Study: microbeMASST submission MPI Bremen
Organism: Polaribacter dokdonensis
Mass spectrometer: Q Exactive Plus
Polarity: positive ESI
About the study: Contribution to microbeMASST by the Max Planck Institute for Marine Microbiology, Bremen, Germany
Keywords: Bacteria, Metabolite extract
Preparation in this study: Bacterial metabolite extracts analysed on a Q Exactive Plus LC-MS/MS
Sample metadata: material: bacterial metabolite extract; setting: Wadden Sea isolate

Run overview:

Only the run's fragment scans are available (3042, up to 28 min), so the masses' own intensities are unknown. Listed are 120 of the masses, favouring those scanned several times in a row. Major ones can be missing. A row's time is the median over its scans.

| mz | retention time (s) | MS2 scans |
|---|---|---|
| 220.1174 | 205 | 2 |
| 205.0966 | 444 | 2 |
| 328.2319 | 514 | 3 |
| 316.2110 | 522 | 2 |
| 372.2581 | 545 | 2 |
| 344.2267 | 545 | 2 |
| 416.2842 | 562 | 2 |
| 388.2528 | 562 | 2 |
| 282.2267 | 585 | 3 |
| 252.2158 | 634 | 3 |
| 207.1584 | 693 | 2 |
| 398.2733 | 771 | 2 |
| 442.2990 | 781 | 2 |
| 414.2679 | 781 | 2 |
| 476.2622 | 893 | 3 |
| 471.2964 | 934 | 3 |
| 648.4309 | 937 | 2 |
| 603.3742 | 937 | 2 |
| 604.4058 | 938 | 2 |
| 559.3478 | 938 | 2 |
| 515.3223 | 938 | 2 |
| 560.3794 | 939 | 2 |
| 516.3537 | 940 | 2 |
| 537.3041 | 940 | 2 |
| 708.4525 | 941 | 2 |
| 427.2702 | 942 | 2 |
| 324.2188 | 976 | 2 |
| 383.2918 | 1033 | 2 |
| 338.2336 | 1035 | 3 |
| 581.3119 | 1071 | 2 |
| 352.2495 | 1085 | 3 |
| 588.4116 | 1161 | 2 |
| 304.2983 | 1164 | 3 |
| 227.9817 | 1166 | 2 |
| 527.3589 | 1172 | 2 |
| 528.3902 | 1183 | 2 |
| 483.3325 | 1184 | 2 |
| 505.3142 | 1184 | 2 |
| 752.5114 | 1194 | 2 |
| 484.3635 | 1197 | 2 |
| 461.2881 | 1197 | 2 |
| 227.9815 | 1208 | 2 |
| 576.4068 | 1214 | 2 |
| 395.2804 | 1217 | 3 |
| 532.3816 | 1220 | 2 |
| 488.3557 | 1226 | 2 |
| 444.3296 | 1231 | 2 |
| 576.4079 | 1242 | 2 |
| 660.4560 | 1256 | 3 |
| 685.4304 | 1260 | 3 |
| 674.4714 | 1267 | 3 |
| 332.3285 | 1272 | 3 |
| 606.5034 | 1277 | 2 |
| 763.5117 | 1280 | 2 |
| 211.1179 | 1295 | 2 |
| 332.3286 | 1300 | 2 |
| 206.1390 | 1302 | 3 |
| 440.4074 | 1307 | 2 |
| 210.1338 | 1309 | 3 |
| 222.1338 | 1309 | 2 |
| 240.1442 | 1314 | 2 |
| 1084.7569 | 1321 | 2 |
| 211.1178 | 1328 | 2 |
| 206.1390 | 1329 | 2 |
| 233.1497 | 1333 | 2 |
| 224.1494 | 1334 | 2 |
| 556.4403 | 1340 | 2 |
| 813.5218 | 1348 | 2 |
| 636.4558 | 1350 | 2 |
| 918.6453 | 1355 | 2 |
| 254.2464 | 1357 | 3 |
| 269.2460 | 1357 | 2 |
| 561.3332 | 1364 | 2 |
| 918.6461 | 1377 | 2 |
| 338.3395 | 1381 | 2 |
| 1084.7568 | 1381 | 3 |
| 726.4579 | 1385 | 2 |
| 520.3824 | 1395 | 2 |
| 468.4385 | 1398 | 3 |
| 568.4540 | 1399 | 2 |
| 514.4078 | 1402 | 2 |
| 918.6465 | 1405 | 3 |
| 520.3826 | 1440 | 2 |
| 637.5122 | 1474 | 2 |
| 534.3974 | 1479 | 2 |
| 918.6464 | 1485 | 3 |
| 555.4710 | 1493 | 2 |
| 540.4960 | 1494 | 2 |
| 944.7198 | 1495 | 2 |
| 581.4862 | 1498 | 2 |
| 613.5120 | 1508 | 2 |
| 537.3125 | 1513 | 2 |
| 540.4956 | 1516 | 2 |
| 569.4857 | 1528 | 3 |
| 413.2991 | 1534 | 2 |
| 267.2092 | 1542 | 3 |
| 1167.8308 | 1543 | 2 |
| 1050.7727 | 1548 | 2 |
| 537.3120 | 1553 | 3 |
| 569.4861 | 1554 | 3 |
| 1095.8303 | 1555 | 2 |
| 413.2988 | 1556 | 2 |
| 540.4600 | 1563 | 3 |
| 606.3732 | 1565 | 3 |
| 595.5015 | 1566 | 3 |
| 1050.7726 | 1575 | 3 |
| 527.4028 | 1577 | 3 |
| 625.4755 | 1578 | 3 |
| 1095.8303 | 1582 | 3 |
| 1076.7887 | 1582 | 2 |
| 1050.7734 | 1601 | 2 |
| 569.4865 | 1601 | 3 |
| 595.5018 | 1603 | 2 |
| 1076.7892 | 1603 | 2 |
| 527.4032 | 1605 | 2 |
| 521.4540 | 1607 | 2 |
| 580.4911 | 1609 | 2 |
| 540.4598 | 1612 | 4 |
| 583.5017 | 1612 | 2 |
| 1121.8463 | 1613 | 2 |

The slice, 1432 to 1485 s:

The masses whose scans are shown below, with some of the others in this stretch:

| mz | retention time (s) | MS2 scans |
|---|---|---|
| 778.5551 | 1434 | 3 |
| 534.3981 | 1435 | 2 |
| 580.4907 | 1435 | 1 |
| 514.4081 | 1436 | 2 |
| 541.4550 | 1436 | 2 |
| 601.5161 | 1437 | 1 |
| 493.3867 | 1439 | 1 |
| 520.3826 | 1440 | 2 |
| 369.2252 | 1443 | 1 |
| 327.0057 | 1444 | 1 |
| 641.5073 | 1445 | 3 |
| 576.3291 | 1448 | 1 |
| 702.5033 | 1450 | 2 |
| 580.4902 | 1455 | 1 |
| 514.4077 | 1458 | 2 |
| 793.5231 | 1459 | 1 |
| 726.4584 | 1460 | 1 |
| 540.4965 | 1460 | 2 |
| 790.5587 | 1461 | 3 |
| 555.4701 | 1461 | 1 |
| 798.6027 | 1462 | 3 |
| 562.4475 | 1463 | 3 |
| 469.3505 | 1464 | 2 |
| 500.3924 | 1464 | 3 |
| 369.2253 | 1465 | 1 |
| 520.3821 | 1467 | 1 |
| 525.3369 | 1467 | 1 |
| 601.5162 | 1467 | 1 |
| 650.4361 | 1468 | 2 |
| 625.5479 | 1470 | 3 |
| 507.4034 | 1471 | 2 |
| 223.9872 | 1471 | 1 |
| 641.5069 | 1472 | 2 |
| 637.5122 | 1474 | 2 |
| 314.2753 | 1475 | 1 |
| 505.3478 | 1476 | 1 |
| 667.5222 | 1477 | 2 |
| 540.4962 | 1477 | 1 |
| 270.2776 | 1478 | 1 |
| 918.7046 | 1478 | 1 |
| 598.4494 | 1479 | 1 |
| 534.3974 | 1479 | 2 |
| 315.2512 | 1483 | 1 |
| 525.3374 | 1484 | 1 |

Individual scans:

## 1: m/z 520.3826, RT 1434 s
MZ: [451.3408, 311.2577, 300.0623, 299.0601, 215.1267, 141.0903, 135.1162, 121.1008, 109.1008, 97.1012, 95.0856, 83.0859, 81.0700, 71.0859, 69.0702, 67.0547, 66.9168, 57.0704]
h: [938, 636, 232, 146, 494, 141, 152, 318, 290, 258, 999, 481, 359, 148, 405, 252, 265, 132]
Formula candidates: C27H54NO8+ 0.41. Low-mass fragments fit 135.1162 C10H15+, 121.1008 C9H13+, 109.1008 C8H13+, 97.1012 C7H13+, 95.0856 C7H11+, 83.0859 C6H11+, 81.0700 C6H9+, 71.0859 C5H11+, 69.0702 C5H9+, 67.0547 C5H7+, 57.0704 C4H9+.

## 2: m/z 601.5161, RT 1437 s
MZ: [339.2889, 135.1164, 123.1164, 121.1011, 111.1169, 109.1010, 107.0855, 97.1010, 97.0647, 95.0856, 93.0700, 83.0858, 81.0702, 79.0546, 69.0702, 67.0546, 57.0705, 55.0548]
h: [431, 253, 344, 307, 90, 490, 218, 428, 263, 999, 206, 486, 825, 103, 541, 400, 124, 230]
Likely formula C39H70O5 ([M+H-H2O]+, ion C39H69O4+). (p = 0.89). Likely class: Glycerolipids.
Peak formulas, by exact mass:
- 339.2889 C21H39O3+
- 135.1164 C10H15+
- 123.1164 C9H15+
- 121.1011 C9H13+
- 111.1169 C8H15+
- 109.1010 C8H13+
- 107.0855 C8H11+
- 97.1010 C7H13+
- 97.0647 C6H9O+
- 95.0856 C7H11+
- 93.0700 C7H9+
- 83.0858 C6H11+
- 81.0702 C6H9+
- 79.0546 C6H7+
- 69.0702 C5H9+
- 67.0546 C5H7+
- 57.0705 C4H9+
- 55.0548 C4H7+

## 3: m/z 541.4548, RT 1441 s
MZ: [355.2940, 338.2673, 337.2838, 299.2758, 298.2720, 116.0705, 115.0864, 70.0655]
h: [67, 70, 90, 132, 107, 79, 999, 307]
Likely formula C31H60N2O5 ([M+H]+, ion C31H61N2O5+). (p = 1.00). Likely class: Carboxylic acids and derivatives.
Peak formulas, by exact mass:
- 355.2940 C20H39N2O3+ loss of C11H22O2
- 338.2673 C20H36NO3+
- 337.2838 C20H37N2O2+
- 116.0705 C5H10NO2+
- 115.0864 C5H11N2O+
- 70.0655 C4H8N+

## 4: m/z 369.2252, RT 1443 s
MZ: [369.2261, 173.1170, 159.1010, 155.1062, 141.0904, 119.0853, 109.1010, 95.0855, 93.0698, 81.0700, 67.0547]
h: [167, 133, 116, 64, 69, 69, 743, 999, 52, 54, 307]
The ion is C20H33O6+. (p = 0.95).
Peak formulas, by exact mass:
- 369.2261 precursor
- 173.1170 C9H17O3+ loss of C11H16O3
- 159.1010 C8H15O3+
- 155.1062 C9H15O2+
- 141.0904 C8H13O2+
- 119.0853 C9H11+
- 109.1010 C8H13+
- 95.0855 C7H11+
- 93.0698 C7H9+
- 81.0700 C6H9+
- 67.0547 C5H7+

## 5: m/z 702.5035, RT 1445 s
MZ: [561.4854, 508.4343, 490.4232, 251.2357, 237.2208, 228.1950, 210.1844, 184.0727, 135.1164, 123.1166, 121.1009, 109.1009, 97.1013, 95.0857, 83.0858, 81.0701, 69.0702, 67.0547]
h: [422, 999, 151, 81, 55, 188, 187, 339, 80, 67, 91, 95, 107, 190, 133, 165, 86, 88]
The ion is C38H73NO8P+. (p = 0.99). Likely class: Glycerophospholipids.
Peak formulas, by exact mass:
- 561.4854 C36H65O4+ loss of C2H8NO4P
- 508.4343 C31H58NO4+ loss of C7H15O4P
- 490.4232 C31H56NO3+
- 251.2357 C17H31O+
- 237.2208 C16H29O+
- 228.1950 C13H26NO2+
- 210.1844 C13H24NO+
- 184.0727 C5H15NO4P+
- 135.1164 C10H15+
- 123.1166 C9H15+
- 121.1009 C9H13+
- 109.1009 C8H13+
- 97.1013 C7H13+
- 95.0857 C7H11+
- 83.0858 C6H11+
- 81.0701 C6H9+
- 69.0702 C5H9+
- 67.0547 C5H7+

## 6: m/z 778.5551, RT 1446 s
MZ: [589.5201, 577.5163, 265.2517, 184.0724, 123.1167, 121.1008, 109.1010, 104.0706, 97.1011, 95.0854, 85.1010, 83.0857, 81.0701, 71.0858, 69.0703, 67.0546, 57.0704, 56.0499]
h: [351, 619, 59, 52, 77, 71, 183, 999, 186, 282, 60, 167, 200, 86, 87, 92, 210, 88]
Tentative composition C41H81NO10P+. (p = 0.81).
Peak formulas, by exact mass:
- 589.5201 C38H69O4+
- 577.5163 C37H69O4+
- 265.2517 C18H33O+
- 184.0724 C5H15NO4P+
- 123.1167 C9H15+
- 121.1008 C9H13+
- 109.1010 C8H13+
- 104.0706 C4H10NO2+
- 97.1011 C7H13+
- 95.0854 C7H11+
- 85.1010 C6H13+
- 83.0857 C6H11+
- 81.0701 C6H9+
- 71.0858 C5H11+
- 69.0703 C5H9+
- 67.0546 C5H7+
- 57.0704 C4H9+
- 56.0499 C3H6N+

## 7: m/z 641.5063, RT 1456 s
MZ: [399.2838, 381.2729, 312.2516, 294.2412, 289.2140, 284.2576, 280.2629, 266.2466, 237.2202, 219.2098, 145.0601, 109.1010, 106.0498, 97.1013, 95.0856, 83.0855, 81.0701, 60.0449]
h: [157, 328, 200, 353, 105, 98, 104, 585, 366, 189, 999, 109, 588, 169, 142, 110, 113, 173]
Likely formula C36H68N2O7 ([M+H]+, ion C36H69N2O7+). (p = 1.00).
Peak formulas, by exact mass:
- 399.2838 C21H39N2O5+
- 381.2729 C21H37N2O4+
- 312.2516 C18H34NO3+
- 294.2412 C18H32NO2+
- 284.2576 C17H34NO2+
- 280.2629 C18H34NO+
- 266.2466 C17H32NO+
- 237.2202 C16H29O+
- 219.2098 C16H27+
- 145.0601 C5H9N2O3+
- 109.1010 C8H13+
- 106.0498 C3H8NO3+
- 97.1013 C7H13+
- 95.0856 C7H11+
- 83.0855 C6H11+
- 81.0701 C6H9+
- 60.0449 C2H6NO+
Candidates for C36H68N2O7 [M+H]+, with the chance of each:
- CC(C)CCCCCCCCCCCC(=O)OC(CCCCCCCCCCC(C)C)CC(=O)NCC(=O)NC(CO)C(=O)O 10%
- Topostin D (D640), CCCCCCCCCCCCCC(CC(=O)NCC(=O)NC(CO)C(=O)O)OC(=O)CCCCCCCCCCCC(C)C 8%
- not listed 82%

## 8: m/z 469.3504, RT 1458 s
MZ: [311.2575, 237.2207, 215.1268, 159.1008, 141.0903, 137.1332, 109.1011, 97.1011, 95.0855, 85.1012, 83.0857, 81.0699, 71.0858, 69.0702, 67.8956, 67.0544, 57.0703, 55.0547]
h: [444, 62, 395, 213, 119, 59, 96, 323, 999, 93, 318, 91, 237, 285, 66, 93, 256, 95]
Tentative composition C27H49O6+.
Peak formulas, by exact mass:
- 311.2575 C19H35O3+ loss of C8H14O3
- 237.2207 C16H29O+
- 215.1268 C11H19O4+
- 159.1008 C8H15O3+
- 141.0903 C8H13O2+
- 137.1332 C10H17+
- 109.1011 C8H13+
- 97.1011 C7H13+
- 95.0855 C7H11+
- 85.1012 C6H13+
- 83.0857 C6H11+
- 81.0699 C6H9+
- 71.0858 C5H11+
- 69.0702 C5H9+
- 67.0544 C5H7+
- 57.0703 C4H9+
- 55.0547 C4H7+

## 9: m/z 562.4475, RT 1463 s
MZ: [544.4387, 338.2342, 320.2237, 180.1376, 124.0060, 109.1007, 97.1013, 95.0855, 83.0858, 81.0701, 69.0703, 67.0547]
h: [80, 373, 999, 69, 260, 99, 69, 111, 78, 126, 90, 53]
Likely formula C31H63NO5S ([M+H]+, ion C31H64NO5S+).

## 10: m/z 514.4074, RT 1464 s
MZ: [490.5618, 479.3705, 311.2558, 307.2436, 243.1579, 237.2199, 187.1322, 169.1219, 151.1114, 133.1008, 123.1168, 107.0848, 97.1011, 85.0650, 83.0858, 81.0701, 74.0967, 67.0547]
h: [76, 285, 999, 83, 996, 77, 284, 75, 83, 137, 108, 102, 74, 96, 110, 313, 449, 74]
The ion is C29H56NO6+. (p = 0.99). Likely class: Glycerolipids.
Peak formulas, by exact mass:
- 243.1579 C13H23O4+
- 187.1322 C10H19O3+
- 169.1219 C10H17O2+
- 151.1114 C10H15O+
- 133.1008 C10H13+
- 123.1168 C9H15+
- 107.0848 C8H11+
- 97.1011 C7H13+
- 85.0650 C5H9O+
- 83.0858 C6H11+
- 81.0701 C6H9+
- 67.0547 C5H7+

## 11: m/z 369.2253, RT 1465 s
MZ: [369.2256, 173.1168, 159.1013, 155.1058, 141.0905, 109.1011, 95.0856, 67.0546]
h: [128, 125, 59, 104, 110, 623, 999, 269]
The ion is C20H33O6+. (p = 0.95).
Peak formulas, by exact mass:
- 369.2256 precursor
- 173.1168 C9H17O3+ loss of C11H16O3
- 159.1013 C8H15O3+
- 155.1058 C9H15O2+
- 141.0905 C8H13O2+
- 109.1011 C8H13+
- 95.0856 C7H11+
- 67.0546 C5H7+

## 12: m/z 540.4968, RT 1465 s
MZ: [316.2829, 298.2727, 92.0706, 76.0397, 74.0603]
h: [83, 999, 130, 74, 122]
The ion is C33H66NO4+. (p = 0.98).
Peak formulas, by exact mass:
- 298.2727 C18H36NO2+
- 92.0706 C3H10NO2+
- 76.0397 C2H6NO2+
- 74.0603 C3H8NO+

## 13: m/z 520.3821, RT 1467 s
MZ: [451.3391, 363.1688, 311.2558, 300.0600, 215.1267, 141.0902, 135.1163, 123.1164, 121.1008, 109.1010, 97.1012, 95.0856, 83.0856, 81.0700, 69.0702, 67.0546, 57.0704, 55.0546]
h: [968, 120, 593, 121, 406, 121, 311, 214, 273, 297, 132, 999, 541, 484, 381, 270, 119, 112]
Low-mass fragments fit 135.1163 C10H15+, 123.1164 C9H15+, 121.1008 C9H13+, 109.1010 C8H13+, 97.1012 C7H13+, 95.0856 C7H11+, 83.0856 C6H11+, 81.0700 C6H9+, 69.0702 C5H9+, 67.0546 C5H7+, 57.0704 C4H9+, 55.0546 C4H7+.

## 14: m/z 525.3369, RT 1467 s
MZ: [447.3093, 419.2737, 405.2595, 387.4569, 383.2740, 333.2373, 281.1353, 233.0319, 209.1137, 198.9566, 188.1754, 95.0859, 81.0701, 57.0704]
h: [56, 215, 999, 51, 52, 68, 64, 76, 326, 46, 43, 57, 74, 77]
Low-mass fragments fit 95.0859 C7H11+, 81.0701 C6H9+, 57.0704 C4H9+.

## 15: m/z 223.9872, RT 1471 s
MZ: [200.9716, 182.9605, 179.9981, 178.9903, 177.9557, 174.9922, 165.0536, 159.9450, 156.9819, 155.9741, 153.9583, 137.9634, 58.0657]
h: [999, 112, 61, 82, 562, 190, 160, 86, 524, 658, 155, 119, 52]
Reads as inorganic or metal-containing ion. (p = 0.80)

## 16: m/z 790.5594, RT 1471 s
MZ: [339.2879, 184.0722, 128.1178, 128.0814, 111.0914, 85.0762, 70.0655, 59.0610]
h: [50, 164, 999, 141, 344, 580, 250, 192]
Low-mass fragments fit 128.1178 C6H14N3+, 128.0814 C5H10N3O+, 111.0914 C6H11N2+, 85.0762 C4H9N2+, 70.0655 C4H8N+. Possible markers: 70.0655 (proline immonium).

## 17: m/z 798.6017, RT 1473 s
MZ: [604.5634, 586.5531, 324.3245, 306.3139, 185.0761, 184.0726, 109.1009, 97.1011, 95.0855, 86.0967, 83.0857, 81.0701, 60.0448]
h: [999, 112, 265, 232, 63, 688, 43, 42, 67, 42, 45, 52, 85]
Low-mass fragments fit 95.0855 C7H11+, 81.0701 C6H9+, 60.0448 C2H6NO+.

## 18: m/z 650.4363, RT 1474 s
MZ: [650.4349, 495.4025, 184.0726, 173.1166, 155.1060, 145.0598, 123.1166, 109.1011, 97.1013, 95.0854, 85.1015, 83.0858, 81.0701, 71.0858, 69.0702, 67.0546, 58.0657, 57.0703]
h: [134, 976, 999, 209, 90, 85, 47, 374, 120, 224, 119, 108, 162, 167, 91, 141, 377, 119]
[M+H]+ of C33H64NO9P; a weak lead is CCCCCCCCCCCCCCCC(=O)OC(COC(=O)CCCCC)COP(=O)(O)OCCNC(=O)CCCCC or something close to it. (p = 0.51). Likely class: Glycerophospholipids.
Peak formulas, by exact mass:
- 650.4349 precursor
- 495.4025 C30H55O5+ loss of C3H10NO4P
- 184.0726 C5H15NO4P+
- 173.1166 C9H17O3+
- 155.1060 C9H15O2+
- 123.1166 C9H15+
- 109.1011 C8H13+
- 97.1013 C7H13+
- 95.0854 C7H11+
- 85.1015 C6H13+
- 83.0858 C6H11+
- 81.0701 C6H9+
- 71.0858 C5H11+
- 69.0702 C5H9+
- 67.0546 C5H7+
- 58.0657 C3H8N+
- 57.0703 C4H9+

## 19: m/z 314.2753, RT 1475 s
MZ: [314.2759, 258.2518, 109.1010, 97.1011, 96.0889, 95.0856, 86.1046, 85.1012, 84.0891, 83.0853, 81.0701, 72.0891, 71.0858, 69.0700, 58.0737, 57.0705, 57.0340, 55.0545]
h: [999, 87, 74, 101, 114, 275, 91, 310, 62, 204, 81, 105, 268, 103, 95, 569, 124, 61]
Low-mass fragments fit 109.1010 C8H13+, 97.1011 C7H13+, 95.0856 C7H11+, 85.1012 C6H13+, 83.0853 C6H11+, 81.0701 C6H9+, 71.0858 C5H11+, 69.0700 C5H9+, 57.0340 C3H5O+, 55.0545 C4H7+.

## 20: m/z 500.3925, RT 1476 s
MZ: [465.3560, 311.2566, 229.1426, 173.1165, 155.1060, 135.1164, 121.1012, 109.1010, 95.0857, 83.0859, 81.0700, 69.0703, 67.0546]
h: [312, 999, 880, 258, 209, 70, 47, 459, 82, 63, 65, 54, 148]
Likely formula C28H50O6 ([M+NH4]+, ion C28H54NO6+). (p = 0.97). Likely class: Glycerolipids.
Peak formulas, by exact mass:
- 465.3560 C28H49O5+ loss of H2O + NH3
- 311.2566 C19H35O3+ loss of C9H19NO3
- 229.1426 C12H21O4+
- 173.1165 C9H17O3+
- 155.1060 C9H15O2+
- 135.1164 C10H15+
- 121.1012 C9H13+
- 109.1010 C8H13+
- 95.0857 C7H11+
- 83.0859 C6H11+
- 81.0700 C6H9+
- 69.0703 C5H9+
- 67.0546 C5H7+

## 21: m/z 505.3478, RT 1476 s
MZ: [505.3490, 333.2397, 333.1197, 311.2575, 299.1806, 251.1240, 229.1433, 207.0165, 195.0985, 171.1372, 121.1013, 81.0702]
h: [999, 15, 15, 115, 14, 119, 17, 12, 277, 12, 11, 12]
Likely formula C28H50O6 ([M+Na]+, ion C28H50NaO6+). (p = 0.79). Likely class: Glycerolipids.
Peak formulas, by exact mass:
- 505.3490 precursor
- 333.2397 C19H34NaO3+ loss of C9H16O3
- 311.2575 C19H35O3+ loss of C9H15NaO3
- 229.1433 C12H21O4+
- 195.0985 C9H16NaO3+
- 171.1372 C10H19O2+
- 121.1013 C9H13+
- 81.0702 C6H9+

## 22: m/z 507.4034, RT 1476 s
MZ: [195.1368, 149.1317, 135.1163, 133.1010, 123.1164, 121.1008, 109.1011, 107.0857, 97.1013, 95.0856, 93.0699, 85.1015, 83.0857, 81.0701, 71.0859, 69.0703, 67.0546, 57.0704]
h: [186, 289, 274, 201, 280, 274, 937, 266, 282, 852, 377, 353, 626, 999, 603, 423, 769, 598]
Tentative composition C31H55O5+.
Peak formulas, by exact mass:
- 195.1368 C12H19O2+
- 149.1317 C11H17+
- 135.1163 C10H15+
- 133.1010 C10H13+
- 123.1164 C9H15+
- 121.1008 C9H13+
- 109.1011 C8H13+
- 107.0857 C8H11+
- 97.1013 C7H13+
- 95.0856 C7H11+
- 93.0699 C7H9+
- 85.1015 C6H13+
- 83.0857 C6H11+
- 81.0701 C6H9+
- 71.0859 C5H11+
- 69.0703 C5H9+
- 67.0546 C5H7+
- 57.0704 C4H9+

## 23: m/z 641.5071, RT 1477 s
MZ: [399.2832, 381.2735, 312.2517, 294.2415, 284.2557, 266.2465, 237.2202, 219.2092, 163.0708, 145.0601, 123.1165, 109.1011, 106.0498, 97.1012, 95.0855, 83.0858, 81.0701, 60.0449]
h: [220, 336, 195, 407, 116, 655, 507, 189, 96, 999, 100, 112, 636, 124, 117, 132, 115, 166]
Likely formula C36H68N2O7 ([M+H]+, ion C36H69N2O7+). (p = 1.00). Likely class: Carboxylic acids and derivatives.
Peak formulas, by exact mass:
- 381.2735 C21H37N2O4+
- 312.2517 C18H34NO3+
- 294.2415 C18H32NO2+
- 266.2465 C17H32NO+
- 237.2202 C16H29O+
- 163.0708 C5H11N2O4+
- 145.0601 C5H9N2O3+
- 123.1165 C9H15+
- 109.1011 C8H13+
- 106.0498 C3H8NO3+
- 97.1012 C7H13+
- 95.0855 C7H11+
- 83.0858 C6H11+
- 81.0701 C6H9+
- 60.0449 C2H6NO+
Candidates for C36H68N2O7 [M+H]+, with the chance of each:
- CC(C)CCCCCCCCCCCC(=O)OC(CCCCCCCCCCC(C)C)CC(=O)NCC(=O)NC(CO)C(=O)O 10%
- Topostin D (D640), CCCCCCCCCCCCCC(CC(=O)NCC(=O)NC(CO)C(=O)O)OC(=O)CCCCCCCCCCCC(C)C 8%
- not listed 82%

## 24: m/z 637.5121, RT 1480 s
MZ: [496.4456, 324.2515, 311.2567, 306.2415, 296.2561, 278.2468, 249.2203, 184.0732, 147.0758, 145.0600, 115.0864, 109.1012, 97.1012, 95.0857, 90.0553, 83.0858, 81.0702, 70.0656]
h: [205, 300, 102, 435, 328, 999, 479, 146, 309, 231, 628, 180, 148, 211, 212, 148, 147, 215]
Tentative composition C37H69N2O6+. (p = 0.50).
Peak formulas, by exact mass:
- 311.2567 C19H35O3+
- 306.2415 C19H32NO2+
- 278.2468 C18H32NO+
- 249.2203 C17H29O+
- 147.0758 C5H11N2O3+
- 145.0600 C5H9N2O3+
- 115.0864 C5H11N2O+
- 109.1012 C8H13+
- 97.1012 C7H13+
- 95.0857 C7H11+
- 90.0553 C3H8NO2+
- 83.0858 C6H11+
- 81.0702 C6H9+
- 70.0656 C4H8N+

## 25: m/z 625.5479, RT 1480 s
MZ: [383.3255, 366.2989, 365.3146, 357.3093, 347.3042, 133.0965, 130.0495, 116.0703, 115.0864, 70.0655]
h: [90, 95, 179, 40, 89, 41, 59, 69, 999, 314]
Likely formula C37H72N2O5 ([M+H]+, ion C37H73N2O5+). (p = 1.00). Likely class: Carboxylic acids and derivatives.
Peak formulas, by exact mass:
- 383.3255 C22H43N2O3+
- 366.2989 C22H40NO3+
- 365.3146 C22H41N2O2+
- 357.3093 C20H41N2O3+
- 133.0965 C5H13N2O2+
- 130.0495 C5H8NO3+
- 116.0703 C5H10NO2+
- 115.0864 C5H11N2O+
- 70.0655 C4H8N+
Candidates for C37H72N2O5 [M+H]+, with the chance of each:
- Ornithine-containing lipid, CC(C)CCCCCCCCCCCC(=O)OC(CCCCCCCCCCCC(C)C)CC(=O)NC(CCCN)C(=O)O 15%
- CCCCCCCCCCCCCCC(CC(=O)NC(CCCN)C(=O)O)OC(=O)CCCCCCCCCCCC(C)C (in silico) 6%
- CCCCCCCCCCCCCCC(=O)OC(CCCCCCCCCCCCCC)CC(=O)NC(CCCN)C(=O)O (in silico) 3%
- not listed 76%

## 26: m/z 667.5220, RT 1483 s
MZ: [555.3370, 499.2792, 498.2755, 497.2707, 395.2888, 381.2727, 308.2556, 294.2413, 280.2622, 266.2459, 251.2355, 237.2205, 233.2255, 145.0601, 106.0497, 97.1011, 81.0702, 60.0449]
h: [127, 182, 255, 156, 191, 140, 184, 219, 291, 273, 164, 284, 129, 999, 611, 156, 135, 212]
Likely formula C38H70N2O7 ([M+H]+, ion C38H71N2O7+). (p = 0.98).
Peak formulas, by exact mass:
- 395.2888 C22H39N2O4+
- 294.2413 C18H32NO2+
- 280.2622 C18H34NO+
- 237.2205 C16H29O+
- 233.2255 C17H29+
- 145.0601 C5H9N2O3+
- 106.0497 C3H8NO3+
- 97.1011 C7H13+
- 81.0702 C6H9+
- 60.0449 C2H6NO+
Candidates for C38H70N2O7 [M+H]+, with the chance of each:
- CCCCCCC=CCCCCCCCC(=O)OC(CCCCCCCC)CCCCCCCC(=O)NCC(=O)NC(CO)C(=O)O 11%
- CC(C)CCCCCCCCC=CCCC(=O)OC(CCCCCCCCCCCC(C)C)CC(=O)NCC(=O)NC(CO)C(=O)O (in silico) 3%
- not listed 86%

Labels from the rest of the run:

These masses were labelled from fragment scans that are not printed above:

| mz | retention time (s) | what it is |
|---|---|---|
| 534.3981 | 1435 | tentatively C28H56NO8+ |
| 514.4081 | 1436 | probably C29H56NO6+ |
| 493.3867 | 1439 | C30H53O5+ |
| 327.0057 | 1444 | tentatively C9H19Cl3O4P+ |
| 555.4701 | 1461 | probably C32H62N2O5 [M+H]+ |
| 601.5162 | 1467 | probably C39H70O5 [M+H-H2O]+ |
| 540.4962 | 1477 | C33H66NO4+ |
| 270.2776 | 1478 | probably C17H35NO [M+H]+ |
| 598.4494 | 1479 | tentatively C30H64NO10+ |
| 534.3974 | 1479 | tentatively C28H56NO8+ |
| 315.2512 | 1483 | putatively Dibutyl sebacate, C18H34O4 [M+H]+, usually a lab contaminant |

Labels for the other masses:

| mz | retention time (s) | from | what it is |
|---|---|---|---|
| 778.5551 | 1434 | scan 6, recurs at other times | tentatively C41H81NO10P+ (perhaps background, or a peak's tail) |
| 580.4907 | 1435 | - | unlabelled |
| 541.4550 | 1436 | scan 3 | probably C31H60N2O5 [M+H]+ |
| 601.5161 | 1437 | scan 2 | probably C39H70O5 [M+H-H2O]+ |
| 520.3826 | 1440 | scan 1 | unlabelled |
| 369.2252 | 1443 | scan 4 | C20H33O6+ |
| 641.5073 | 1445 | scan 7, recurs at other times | probably C36H68N2O7 [M+H]+ (perhaps background, or a peak's tail) |
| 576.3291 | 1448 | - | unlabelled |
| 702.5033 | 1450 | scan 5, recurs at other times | C38H73NO8P+ (perhaps background, or a peak's tail) |
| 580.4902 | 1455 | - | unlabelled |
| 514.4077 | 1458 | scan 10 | C29H56NO6+ |
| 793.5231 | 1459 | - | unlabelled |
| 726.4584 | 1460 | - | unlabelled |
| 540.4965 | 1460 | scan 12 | C33H66NO4+ |
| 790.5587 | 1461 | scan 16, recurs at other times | unlabelled (perhaps background, or a peak's tail) |
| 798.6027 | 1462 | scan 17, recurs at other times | unlabelled (perhaps background, or a peak's tail) |
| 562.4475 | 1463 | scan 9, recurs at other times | probably C31H63NO5S [M+H]+ (perhaps background, or a peak's tail) |
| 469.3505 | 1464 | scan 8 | tentatively C27H49O6+ |
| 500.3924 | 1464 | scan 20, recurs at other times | probably C28H50O6 [M+NH4]+ (perhaps background, or a peak's tail) |
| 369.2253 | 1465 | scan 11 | C20H33O6+ |
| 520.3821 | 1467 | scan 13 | unlabelled |
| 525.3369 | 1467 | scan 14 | unlabelled |
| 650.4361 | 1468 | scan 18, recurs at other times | tentatively CCCCCCCCCCCCCCCC(=O)OC(COC(=O)CCCCC)COP(=O)(O)OCCNC(=O)CCCCC or an isomer, C33H64NO9P [M+H]+ (perhaps background, or a peak's tail) |
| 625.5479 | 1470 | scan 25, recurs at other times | probably C37H72N2O5 [M+H]+ (perhaps background, or a peak's tail) |
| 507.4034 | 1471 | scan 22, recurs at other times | tentatively C31H55O5+ (perhaps background, or a peak's tail) |
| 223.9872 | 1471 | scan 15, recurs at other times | probably an inorganic or metal-containing ion (perhaps background, or a peak's tail) |
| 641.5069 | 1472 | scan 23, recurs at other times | probably C36H68N2O7 [M+H]+ (perhaps background, or a peak's tail) |
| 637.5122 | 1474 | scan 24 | tentatively C37H69N2O6+ |
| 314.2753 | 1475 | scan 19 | unlabelled |
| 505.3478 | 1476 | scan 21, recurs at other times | probably C28H50O6 [M+Na]+ (perhaps background, or a peak's tail) |
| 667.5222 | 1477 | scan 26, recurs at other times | probably C38H70N2O7 [M+H]+ (perhaps background, or a peak's tail) |
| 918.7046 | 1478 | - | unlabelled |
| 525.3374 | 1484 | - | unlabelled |